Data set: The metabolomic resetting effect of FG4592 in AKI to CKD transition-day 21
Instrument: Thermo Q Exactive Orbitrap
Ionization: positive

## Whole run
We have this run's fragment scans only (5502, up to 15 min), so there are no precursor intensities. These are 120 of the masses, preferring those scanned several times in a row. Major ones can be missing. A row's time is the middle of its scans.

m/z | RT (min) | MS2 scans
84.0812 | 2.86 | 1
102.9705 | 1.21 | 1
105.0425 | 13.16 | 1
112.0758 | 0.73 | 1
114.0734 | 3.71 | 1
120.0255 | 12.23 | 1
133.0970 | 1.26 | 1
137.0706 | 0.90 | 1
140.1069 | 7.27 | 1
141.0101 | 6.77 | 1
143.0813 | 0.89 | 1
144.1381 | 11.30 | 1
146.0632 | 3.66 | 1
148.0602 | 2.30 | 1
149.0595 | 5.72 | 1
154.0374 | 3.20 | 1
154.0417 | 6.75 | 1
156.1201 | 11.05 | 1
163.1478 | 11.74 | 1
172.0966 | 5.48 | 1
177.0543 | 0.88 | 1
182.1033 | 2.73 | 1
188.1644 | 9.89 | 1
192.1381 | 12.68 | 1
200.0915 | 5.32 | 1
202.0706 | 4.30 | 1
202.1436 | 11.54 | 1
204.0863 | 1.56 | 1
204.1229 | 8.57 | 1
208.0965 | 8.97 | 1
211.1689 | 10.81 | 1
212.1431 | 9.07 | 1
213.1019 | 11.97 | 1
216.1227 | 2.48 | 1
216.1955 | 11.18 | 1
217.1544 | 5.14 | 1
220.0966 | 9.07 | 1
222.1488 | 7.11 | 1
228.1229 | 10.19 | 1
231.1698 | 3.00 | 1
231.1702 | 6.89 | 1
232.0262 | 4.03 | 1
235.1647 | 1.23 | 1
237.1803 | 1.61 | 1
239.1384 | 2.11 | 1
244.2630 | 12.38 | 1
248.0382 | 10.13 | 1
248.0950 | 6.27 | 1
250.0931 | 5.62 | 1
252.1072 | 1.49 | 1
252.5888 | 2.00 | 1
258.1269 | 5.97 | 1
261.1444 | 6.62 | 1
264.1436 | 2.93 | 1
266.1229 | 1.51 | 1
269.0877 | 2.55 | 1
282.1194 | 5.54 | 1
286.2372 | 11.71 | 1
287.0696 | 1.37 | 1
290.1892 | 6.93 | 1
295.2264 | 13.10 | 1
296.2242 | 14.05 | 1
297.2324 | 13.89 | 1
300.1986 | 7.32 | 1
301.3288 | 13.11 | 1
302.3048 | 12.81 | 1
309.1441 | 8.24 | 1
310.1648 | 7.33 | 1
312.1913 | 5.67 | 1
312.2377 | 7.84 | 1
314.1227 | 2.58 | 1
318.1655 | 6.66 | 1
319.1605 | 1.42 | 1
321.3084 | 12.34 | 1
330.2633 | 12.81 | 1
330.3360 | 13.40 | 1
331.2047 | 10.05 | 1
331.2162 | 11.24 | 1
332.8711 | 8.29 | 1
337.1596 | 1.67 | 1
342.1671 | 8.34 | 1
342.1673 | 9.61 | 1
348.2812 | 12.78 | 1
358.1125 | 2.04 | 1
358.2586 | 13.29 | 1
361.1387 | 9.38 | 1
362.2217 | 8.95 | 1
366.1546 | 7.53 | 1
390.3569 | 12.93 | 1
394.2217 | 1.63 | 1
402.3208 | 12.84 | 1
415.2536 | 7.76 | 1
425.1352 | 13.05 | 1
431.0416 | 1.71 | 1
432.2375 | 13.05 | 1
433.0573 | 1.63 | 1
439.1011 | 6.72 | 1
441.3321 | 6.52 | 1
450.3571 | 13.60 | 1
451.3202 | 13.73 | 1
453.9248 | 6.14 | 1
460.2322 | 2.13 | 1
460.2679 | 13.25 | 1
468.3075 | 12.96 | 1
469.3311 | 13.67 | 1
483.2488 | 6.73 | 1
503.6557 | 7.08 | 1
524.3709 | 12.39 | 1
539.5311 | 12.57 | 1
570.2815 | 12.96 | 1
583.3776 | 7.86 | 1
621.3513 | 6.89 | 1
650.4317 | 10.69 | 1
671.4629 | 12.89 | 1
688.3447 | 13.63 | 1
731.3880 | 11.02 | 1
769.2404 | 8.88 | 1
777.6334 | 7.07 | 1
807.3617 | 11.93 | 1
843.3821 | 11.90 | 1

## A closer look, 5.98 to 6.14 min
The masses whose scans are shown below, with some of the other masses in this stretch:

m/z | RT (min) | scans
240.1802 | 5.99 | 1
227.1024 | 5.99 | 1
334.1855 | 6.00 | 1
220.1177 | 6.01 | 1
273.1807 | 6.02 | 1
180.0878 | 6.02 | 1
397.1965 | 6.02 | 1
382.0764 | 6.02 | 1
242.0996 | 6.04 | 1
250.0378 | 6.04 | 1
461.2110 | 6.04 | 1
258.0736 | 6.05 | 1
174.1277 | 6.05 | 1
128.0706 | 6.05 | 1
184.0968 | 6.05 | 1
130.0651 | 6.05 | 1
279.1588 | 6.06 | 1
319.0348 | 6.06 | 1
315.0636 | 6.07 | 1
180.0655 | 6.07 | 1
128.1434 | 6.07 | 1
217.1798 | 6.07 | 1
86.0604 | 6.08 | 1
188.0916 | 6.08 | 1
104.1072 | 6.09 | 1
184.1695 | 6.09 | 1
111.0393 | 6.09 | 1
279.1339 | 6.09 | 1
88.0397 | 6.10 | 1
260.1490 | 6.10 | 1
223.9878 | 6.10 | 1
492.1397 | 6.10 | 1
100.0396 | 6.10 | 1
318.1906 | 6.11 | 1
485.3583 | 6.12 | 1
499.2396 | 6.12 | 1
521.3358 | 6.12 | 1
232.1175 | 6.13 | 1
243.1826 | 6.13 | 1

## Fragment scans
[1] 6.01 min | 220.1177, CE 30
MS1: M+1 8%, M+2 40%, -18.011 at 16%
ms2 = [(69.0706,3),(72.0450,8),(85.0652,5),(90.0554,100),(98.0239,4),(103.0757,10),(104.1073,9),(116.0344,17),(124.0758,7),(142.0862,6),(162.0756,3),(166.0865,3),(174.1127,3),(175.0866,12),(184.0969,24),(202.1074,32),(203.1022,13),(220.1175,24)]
Neutral formula C9H17NO5 ([M+H]+); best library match pantothenic acid, SMILES CC(C)(CO)C(O)C(=O)NCCC(=O)O.
Annotated peaks: 220.1175 C9H18NO5+ (precursor); 202.1074 C9H16NO4+ loss of H2O; 184.0969 C9H14NO3+ loss of 2 H2O; 174.1127 C8H16NO3+ loss of CH2O2; 166.0865 C9H12NO2+ loss of 3 H2O; 142.0862 C7H12NO2+ loss of C2H6O3; 124.0758 C7H10NO+; 116.0344 C4H6NO3+; 103.0757 C5H11O2+; 98.0239 C4H4NO2+; 90.0554 C3H8NO2+; 85.0652 C5H9O+; 72.0450 C3H6NO+; 69.0706 C5H9+

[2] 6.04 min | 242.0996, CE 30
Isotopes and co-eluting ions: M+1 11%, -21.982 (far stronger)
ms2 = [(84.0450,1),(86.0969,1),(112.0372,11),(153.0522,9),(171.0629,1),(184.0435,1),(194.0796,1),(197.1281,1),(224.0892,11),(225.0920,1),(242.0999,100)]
Elutes with scan 1, and the two masses fit one molecule, C9H17NO5, as [M+H]+ there and [M+Na]+ here. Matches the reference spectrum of pantothenic acid. Formula C9H17NO5, ion [M+Na]+, structure CC(C)(CO)C(O)C(=O)NCCC(=O)O. Isomers are not excluded.
Annotated peaks: 242.0999 C9H17NNaO5+ (precursor); 224.0892 C9H15NNaO4+ loss of H2O; 194.0796 C8H13NNaO3+ loss of CH4O2; 171.0629 C6H12NaO4+ loss of C3H5NO; 153.0522 C6H10NaO3+ loss of C3H7NO2; 112.0372 C3H7NNaO2+

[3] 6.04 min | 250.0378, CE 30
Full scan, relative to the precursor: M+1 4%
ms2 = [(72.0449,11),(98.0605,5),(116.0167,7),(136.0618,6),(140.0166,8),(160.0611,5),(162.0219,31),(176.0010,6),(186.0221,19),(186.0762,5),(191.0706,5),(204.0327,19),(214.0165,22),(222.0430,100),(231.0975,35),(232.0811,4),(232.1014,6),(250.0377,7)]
Ion formula probably C8H12NO6S+.
Annotated peaks: 250.0377 C8H12NO6S+ (precursor); 222.0430 C7H12NO5S+ loss of CO; 214.0165 C8H8NO4S+ loss of 2 H2O; 204.0327 C7H10NO4S+ loss of CH2O2; 186.0762 C8H12NO4+ loss of O2S; 186.0221 C7H8NO3S+ loss of CH2O2 + H2O; 176.0010 C5H6NO4S+ loss of C3H6O2; 162.0219 C5H8NO3S+ loss of C3H4O3; 160.0611 C6H10NO4+ loss of C2H2O2S; 140.0166 C6H6NOS+; 116.0167 C4H6NOS+; 98.0605 C5H8NO+; 72.0449 C3H6NO+

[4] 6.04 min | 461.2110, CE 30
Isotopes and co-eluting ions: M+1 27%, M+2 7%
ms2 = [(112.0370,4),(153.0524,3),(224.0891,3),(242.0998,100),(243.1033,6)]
Appears at about the same time as scan 1, and the two masses fit one molecule, C9H17NO5, as [M+H]+ there and [2M+Na]+ here. The ion is then C18H34N2NaO10+.
Annotated peaks: 242.0998 C9H17NNaO5+

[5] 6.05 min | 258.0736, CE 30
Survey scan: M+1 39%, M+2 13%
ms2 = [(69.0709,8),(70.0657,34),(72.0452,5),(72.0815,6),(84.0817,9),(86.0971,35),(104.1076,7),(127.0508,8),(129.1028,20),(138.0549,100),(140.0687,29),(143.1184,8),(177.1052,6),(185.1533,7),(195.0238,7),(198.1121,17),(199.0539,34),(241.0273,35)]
Comes out with scan 1, and the two masses fit one molecule, C9H17NO5, as [M+H]+ there and [M+K]+ here. Going by this scan only: Small ions: 138.0549 C7H8NO2+, 127.0508 C5H7N2O2+, 104.1076 C5H14NO+, 86.0971 C5H12N+, 72.0815 C4H10N+, 70.0657 C4H8N+. Possible markers: 86.0971 (leucine or isoleucine immonium), 70.0657 (proline immonium).

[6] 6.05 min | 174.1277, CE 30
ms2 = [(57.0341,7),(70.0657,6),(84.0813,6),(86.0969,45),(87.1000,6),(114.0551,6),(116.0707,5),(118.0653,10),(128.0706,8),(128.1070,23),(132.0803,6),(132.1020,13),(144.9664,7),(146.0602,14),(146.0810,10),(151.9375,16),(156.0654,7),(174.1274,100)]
Ion formula probably C12H16N+. The spectrum may be mixed.

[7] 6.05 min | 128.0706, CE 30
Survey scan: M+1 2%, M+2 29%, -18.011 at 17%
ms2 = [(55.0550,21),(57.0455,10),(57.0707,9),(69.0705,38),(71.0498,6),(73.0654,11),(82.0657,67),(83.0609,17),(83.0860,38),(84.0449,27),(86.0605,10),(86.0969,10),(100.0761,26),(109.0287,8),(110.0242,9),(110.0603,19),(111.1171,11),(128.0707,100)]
Ion formula probably C6H10NO2+.
Annotated peaks: 128.0707 C6H10NO2+ (precursor); 110.0603 C6H8NO+ loss of H2O; 100.0761 C5H10NO+ loss of CO; 86.0605 C4H8NO+ loss of C2H2O; 84.0449 C4H6NO+ loss of C2H4O; 82.0657 C5H8N+ loss of CH2O2; 73.0654 C4H9O+ loss of C2HNO; 71.0498 C4H7O+ loss of C2H3NO; 69.0705 C5H9+ loss of CHNO2; 57.0707 C4H9+ loss of C2HNO2; 55.0550 C4H7+ loss of C2H3NO2

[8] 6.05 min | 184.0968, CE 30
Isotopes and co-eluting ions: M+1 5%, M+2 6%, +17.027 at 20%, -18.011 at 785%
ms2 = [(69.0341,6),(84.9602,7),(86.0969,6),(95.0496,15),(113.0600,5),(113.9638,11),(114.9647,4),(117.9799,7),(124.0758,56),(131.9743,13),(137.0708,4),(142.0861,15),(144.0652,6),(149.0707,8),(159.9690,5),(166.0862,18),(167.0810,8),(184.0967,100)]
Appears at about the same time as scan 1, and together they fit one molecule, C9H17NO5, as [M+H]+ there and [M+H-2H2O]+ here. That would make the ion C9H14NO3+.
Annotated peaks: 184.0967 C9H14NO3+ (precursor); 166.0862 C9H12NO2+ loss of H2O; 144.0652 C6H10NO3+ loss of C3H4; 142.0861 C7H12NO2+ loss of C2H2O; 124.0758 C7H10NO+ loss of C2H4O2; 113.0600 C6H9O2+ loss of C3H5NO; 95.0496 C6H7O+ loss of C3H7NO2; 86.0969 C5H12N+ loss of C4H2O3; 69.0341 C4H5O+

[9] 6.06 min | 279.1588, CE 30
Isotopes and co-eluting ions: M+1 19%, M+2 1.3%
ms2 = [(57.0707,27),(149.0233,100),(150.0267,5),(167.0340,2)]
[M+H]+ of C16H22O4; a weak lead is Dibutyl phthalate, CCCCOC(=O)c1ccccc1C(=O)OCCCC or something close to it.
Annotated peaks: 149.0233 C8H5O3+; 57.0707 C4H9+

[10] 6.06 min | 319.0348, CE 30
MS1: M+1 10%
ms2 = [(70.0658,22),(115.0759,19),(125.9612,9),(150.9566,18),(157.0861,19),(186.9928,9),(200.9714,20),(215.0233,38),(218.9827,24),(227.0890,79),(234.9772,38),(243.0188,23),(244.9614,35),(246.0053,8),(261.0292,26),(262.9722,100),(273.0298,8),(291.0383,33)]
Precursor loses C4H8 to 262.9722. Small ions: 115.0759 C6H11O2+, 70.0658 C4H8N+. Possible markers: 70.0658 (proline immonium).

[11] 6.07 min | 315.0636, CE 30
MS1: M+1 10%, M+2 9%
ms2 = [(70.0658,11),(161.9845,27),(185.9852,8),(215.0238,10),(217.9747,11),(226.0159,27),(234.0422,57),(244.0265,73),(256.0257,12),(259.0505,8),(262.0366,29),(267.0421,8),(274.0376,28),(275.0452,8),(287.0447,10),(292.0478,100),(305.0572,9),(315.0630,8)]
Reads as iron adduct ion (FeC11H19N2O5+).

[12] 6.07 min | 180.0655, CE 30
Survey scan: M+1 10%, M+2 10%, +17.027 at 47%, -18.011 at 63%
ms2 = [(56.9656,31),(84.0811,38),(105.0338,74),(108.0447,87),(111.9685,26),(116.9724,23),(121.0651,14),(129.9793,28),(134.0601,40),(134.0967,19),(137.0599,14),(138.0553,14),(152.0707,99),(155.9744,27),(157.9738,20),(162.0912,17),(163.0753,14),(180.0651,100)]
C9H10NO3+; most likely C9H9NO3 as [M+H]+. No structure assigned.
Annotated peaks: 180.0651 C9H10NO3+ (precursor); 152.0707 C8H10NO2+ loss of CO; 138.0553 C7H8NO2+ loss of C2H2O; 137.0599 C8H9O2+ loss of HNCO; 134.0601 C8H8NO+ loss of CH2O2; 121.0651 C8H9O+ loss of CHNO2; 108.0447 C6H6NO+ loss of C3H4O2; 105.0338 C7H5O+ loss of C2H5NO2
Chance of each structure for C9H9NO3 [M+H]+: Hippuric acid, O=C(O)CNC(=O)c1ccccc1, p=0.10; CC1C(=O)OCc2ccc(C=O)n21, p=0.10; N-(3,4-dihydroxyphenyl)prop-2-enamide, C=CC(=O)Nc1ccc(O)c(O)c1, p=0.04; other, p=0.76

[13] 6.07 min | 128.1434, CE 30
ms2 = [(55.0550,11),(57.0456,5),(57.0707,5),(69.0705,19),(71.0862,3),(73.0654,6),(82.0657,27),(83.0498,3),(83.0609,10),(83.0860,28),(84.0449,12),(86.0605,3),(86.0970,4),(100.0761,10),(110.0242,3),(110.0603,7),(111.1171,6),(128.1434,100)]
C8H18N+; most likely C8H17N as [M+H]+. No structure assigned. The spectrum may be mixed.

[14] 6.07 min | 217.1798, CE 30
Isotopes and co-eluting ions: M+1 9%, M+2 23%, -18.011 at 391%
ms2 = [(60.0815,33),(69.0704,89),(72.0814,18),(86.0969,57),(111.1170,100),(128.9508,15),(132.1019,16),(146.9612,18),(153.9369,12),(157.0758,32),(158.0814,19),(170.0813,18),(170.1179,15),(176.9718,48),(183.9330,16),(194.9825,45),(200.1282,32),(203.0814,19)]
Small ions: 111.1170 C8H15+, 69.0704 C5H9+.

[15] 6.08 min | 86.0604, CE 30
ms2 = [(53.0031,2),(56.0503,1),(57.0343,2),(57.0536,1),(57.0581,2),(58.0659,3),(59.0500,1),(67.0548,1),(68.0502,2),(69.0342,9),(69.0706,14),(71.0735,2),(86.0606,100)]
C4H8NO+; most likely C4H7NO as [M+H]+. No structure assigned. The spectrum may be mixed.

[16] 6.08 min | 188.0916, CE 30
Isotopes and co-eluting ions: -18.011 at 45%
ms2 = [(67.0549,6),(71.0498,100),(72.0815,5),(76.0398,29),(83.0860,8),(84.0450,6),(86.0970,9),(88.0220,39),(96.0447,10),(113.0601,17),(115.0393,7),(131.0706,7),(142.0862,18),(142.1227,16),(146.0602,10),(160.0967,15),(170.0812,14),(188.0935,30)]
Ion formula C8H14NO4+; adduct and structure open.
Annotated peaks: 188.0935 C8H14NO4+ (precursor); 170.0812 C8H12NO3+ loss of H2O; 160.0967 C7H14NO3+ loss of CO; 142.0862 C7H12NO2+ loss of CH2O2; 131.0706 C6H11O3+ loss of C2H3NO; 115.0393 C5H7O3+ loss of C3H7NO; 113.0601 C6H9O2+ loss of C2H5NO2; 96.0447 C5H6NO+ loss of C3H8O3; 86.0970 C5H12N+; 84.0450 C4H6NO+; 83.0860 C6H11+; 76.0398 C2H6NO2+; 72.0815 C4H10N+; 71.0498 C4H7O+; 67.0549 C5H7+

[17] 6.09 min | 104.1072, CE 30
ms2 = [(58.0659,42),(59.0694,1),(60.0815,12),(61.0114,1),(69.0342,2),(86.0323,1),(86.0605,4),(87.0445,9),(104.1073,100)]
Ion formula probably C5H14NO+. Another ion of the same compound would help confirm this. The spectrum may be mixed.
Annotated peaks: 104.1073 C5H14NO+ (precursor); 60.0815 C3H10N+ loss of C2H4O; 58.0659 C3H8N+ loss of C2H6O

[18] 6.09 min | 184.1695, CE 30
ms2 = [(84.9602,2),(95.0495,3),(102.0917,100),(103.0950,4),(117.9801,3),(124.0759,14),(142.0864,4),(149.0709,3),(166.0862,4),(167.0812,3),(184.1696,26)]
Ion formula probably C11H22NO+. The call may need more than this one scan. The spectrum may be mixed.
Annotated peaks: 184.1696 C11H22NO+ (precursor); 102.0917 C5H12NO+ loss of C6H10

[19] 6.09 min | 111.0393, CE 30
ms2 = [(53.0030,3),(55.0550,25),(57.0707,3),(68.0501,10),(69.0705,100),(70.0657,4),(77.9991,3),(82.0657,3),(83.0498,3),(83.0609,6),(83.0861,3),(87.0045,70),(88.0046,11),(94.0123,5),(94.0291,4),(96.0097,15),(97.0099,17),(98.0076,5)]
No confident match or formula. The spectrum may be mixed.

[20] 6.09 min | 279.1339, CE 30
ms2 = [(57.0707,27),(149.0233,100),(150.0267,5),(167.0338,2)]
Ion formula C14H19N2O4+; adduct and structure open.
Annotated peaks: 149.0233 C8H5O3+; 57.0707 C4H9+

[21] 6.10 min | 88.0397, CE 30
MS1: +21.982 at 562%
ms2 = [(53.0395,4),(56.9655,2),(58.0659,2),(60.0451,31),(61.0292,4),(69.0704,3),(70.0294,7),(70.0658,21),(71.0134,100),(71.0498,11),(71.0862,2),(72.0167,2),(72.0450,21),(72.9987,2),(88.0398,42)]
C3H6NO2+; most likely C3H5NO2 as [M+H]+. No structure assigned.
Annotated peaks: 88.0398 C3H6NO2+ (precursor); 71.0134 C3H3O2+ loss of NH3; 70.0294 C3H4NO+ loss of H2O; 60.0451 C2H6NO+ loss of CO
Chance of each structure for C3H5NO2 [M+H]+: 3-oxopropanamide, NC(=O)CC=O, p=0.28; other, p=0.72

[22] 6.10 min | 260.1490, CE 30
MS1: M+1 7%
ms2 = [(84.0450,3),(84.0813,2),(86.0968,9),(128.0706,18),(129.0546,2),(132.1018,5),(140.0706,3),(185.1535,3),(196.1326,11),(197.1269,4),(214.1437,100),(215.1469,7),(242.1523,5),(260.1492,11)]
C12H22NO5+; most likely C12H21NO5 as [M+H]+. No structure assigned.
Annotated peaks: 260.1492 C12H22NO5+ (precursor); 214.1437 C11H20NO3+ loss of CH2O2; 196.1326 C11H18NO2+ loss of CH2O2 + H2O; 132.1018 C6H14NO2+; 128.0706 C6H10NO2+; 86.0968 C5H12N+

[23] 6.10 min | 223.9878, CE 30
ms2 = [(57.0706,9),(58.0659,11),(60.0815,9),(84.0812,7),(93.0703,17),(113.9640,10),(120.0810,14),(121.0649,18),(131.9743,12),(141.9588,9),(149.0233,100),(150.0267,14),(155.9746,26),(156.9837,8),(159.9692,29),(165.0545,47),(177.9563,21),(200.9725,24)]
Reads as iron adduct ion (FeC7H8N2O3+). This scan alone may not settle the call. The spectrum may be mixed.

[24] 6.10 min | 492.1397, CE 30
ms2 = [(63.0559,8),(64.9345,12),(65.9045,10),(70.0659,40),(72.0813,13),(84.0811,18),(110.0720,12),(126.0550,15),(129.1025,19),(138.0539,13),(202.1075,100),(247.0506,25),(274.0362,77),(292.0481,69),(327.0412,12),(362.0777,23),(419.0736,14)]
Small ions: 129.1025 C6H13N2O+, 126.0550 C6H8NO2+, 84.0811 C5H10N+, 72.0813 C4H10N+. Possible markers: 84.0811 (lysine or pipecolate immonium).

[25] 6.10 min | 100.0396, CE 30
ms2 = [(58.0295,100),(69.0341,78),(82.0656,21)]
Ion formula probably C4H6NO2+. The spectrum may be mixed.
Annotated peaks: 58.0295 C2H4NO+ loss of C2H2O

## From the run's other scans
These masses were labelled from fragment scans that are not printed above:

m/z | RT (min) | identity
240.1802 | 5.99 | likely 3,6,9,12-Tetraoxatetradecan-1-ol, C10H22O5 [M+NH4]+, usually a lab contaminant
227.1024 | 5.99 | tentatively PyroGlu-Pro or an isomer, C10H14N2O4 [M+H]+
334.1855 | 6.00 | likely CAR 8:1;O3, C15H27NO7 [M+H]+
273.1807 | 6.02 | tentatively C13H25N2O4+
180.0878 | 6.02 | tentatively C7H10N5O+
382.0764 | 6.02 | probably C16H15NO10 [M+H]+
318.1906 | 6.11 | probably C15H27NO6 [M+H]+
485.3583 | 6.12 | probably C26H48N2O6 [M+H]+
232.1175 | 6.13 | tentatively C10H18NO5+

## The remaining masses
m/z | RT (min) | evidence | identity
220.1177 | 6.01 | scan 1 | putatively pantothenic acid, C9H17NO5 [M+H]+
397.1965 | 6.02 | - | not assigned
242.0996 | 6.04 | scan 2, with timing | probably [M+Na]+ of the molecule that gives 220.1177 (putatively pantothenic acid)
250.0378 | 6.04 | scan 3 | tentatively C8H12NO6S+
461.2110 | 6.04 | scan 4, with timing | probably [2M+Na]+ of the molecule that gives 220.1177 (putatively pantothenic acid)
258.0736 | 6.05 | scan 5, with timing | probably [M+K]+ of the molecule that gives 220.1177 (putatively pantothenic acid)
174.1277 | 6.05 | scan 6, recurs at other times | tentatively C12H16N+ (the spectrum may be mixed) (perhaps background, or a peak's tail)
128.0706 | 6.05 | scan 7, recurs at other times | tentatively C6H10NO2+ (perhaps background, or a peak's tail)
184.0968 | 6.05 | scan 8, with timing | probably [M+H-2H2O]+ of the molecule that gives 220.1177 (putatively pantothenic acid)
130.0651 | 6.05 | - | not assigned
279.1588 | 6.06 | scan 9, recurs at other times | tentatively Dibutyl phthalate or an isomer, C16H22O4 [M+H]+, usually a lab contaminant (perhaps background, or a peak's tail)
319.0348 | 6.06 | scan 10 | not assigned
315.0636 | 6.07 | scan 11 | probably an iron adduct ion
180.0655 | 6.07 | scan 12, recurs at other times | probably C9H9NO3 [M+H]+ (perhaps background, or a peak's tail)
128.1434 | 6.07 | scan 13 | probably C8H17N [M+H]+ (the spectrum may be mixed)
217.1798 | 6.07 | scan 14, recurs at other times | not assigned (perhaps background, or a peak's tail)
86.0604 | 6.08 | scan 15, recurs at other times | probably C4H7NO [M+H]+ (the spectrum may be mixed) (perhaps background, or a peak's tail)
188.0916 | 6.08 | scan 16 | C8H14NO4+
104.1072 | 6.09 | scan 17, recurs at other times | tentatively C5H14NO+ (the spectrum may be mixed) (perhaps background, or a peak's tail)
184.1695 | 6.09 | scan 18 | tentatively C11H22NO+ (the spectrum may be mixed)
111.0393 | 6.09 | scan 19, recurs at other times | not assigned (perhaps background, or a peak's tail)
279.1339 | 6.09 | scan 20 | C14H19N2O4+
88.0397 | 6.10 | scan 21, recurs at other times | probably C3H5NO2 [M+H]+ (perhaps background, or a peak's tail)
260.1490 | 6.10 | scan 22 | probably C12H21NO5 [M+H]+
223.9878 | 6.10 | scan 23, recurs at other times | probably an iron adduct ion (perhaps background, or a peak's tail)
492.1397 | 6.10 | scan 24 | not assigned
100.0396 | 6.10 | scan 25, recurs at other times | tentatively C4H6NO2+ (the spectrum may be mixed) (perhaps background, or a peak's tail)
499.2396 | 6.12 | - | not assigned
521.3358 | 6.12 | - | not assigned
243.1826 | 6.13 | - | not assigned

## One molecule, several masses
- At 6.01 min, 5 masses probably come from one molecule, putatively pantothenic acid (C9H17NO5): 220.1177 [M+H]+, 242.0996 [M+Na]+, 258.0736 [M+K]+, 184.0968 [M+H-2H2O]+ and 461.2110 [2M+Na]+.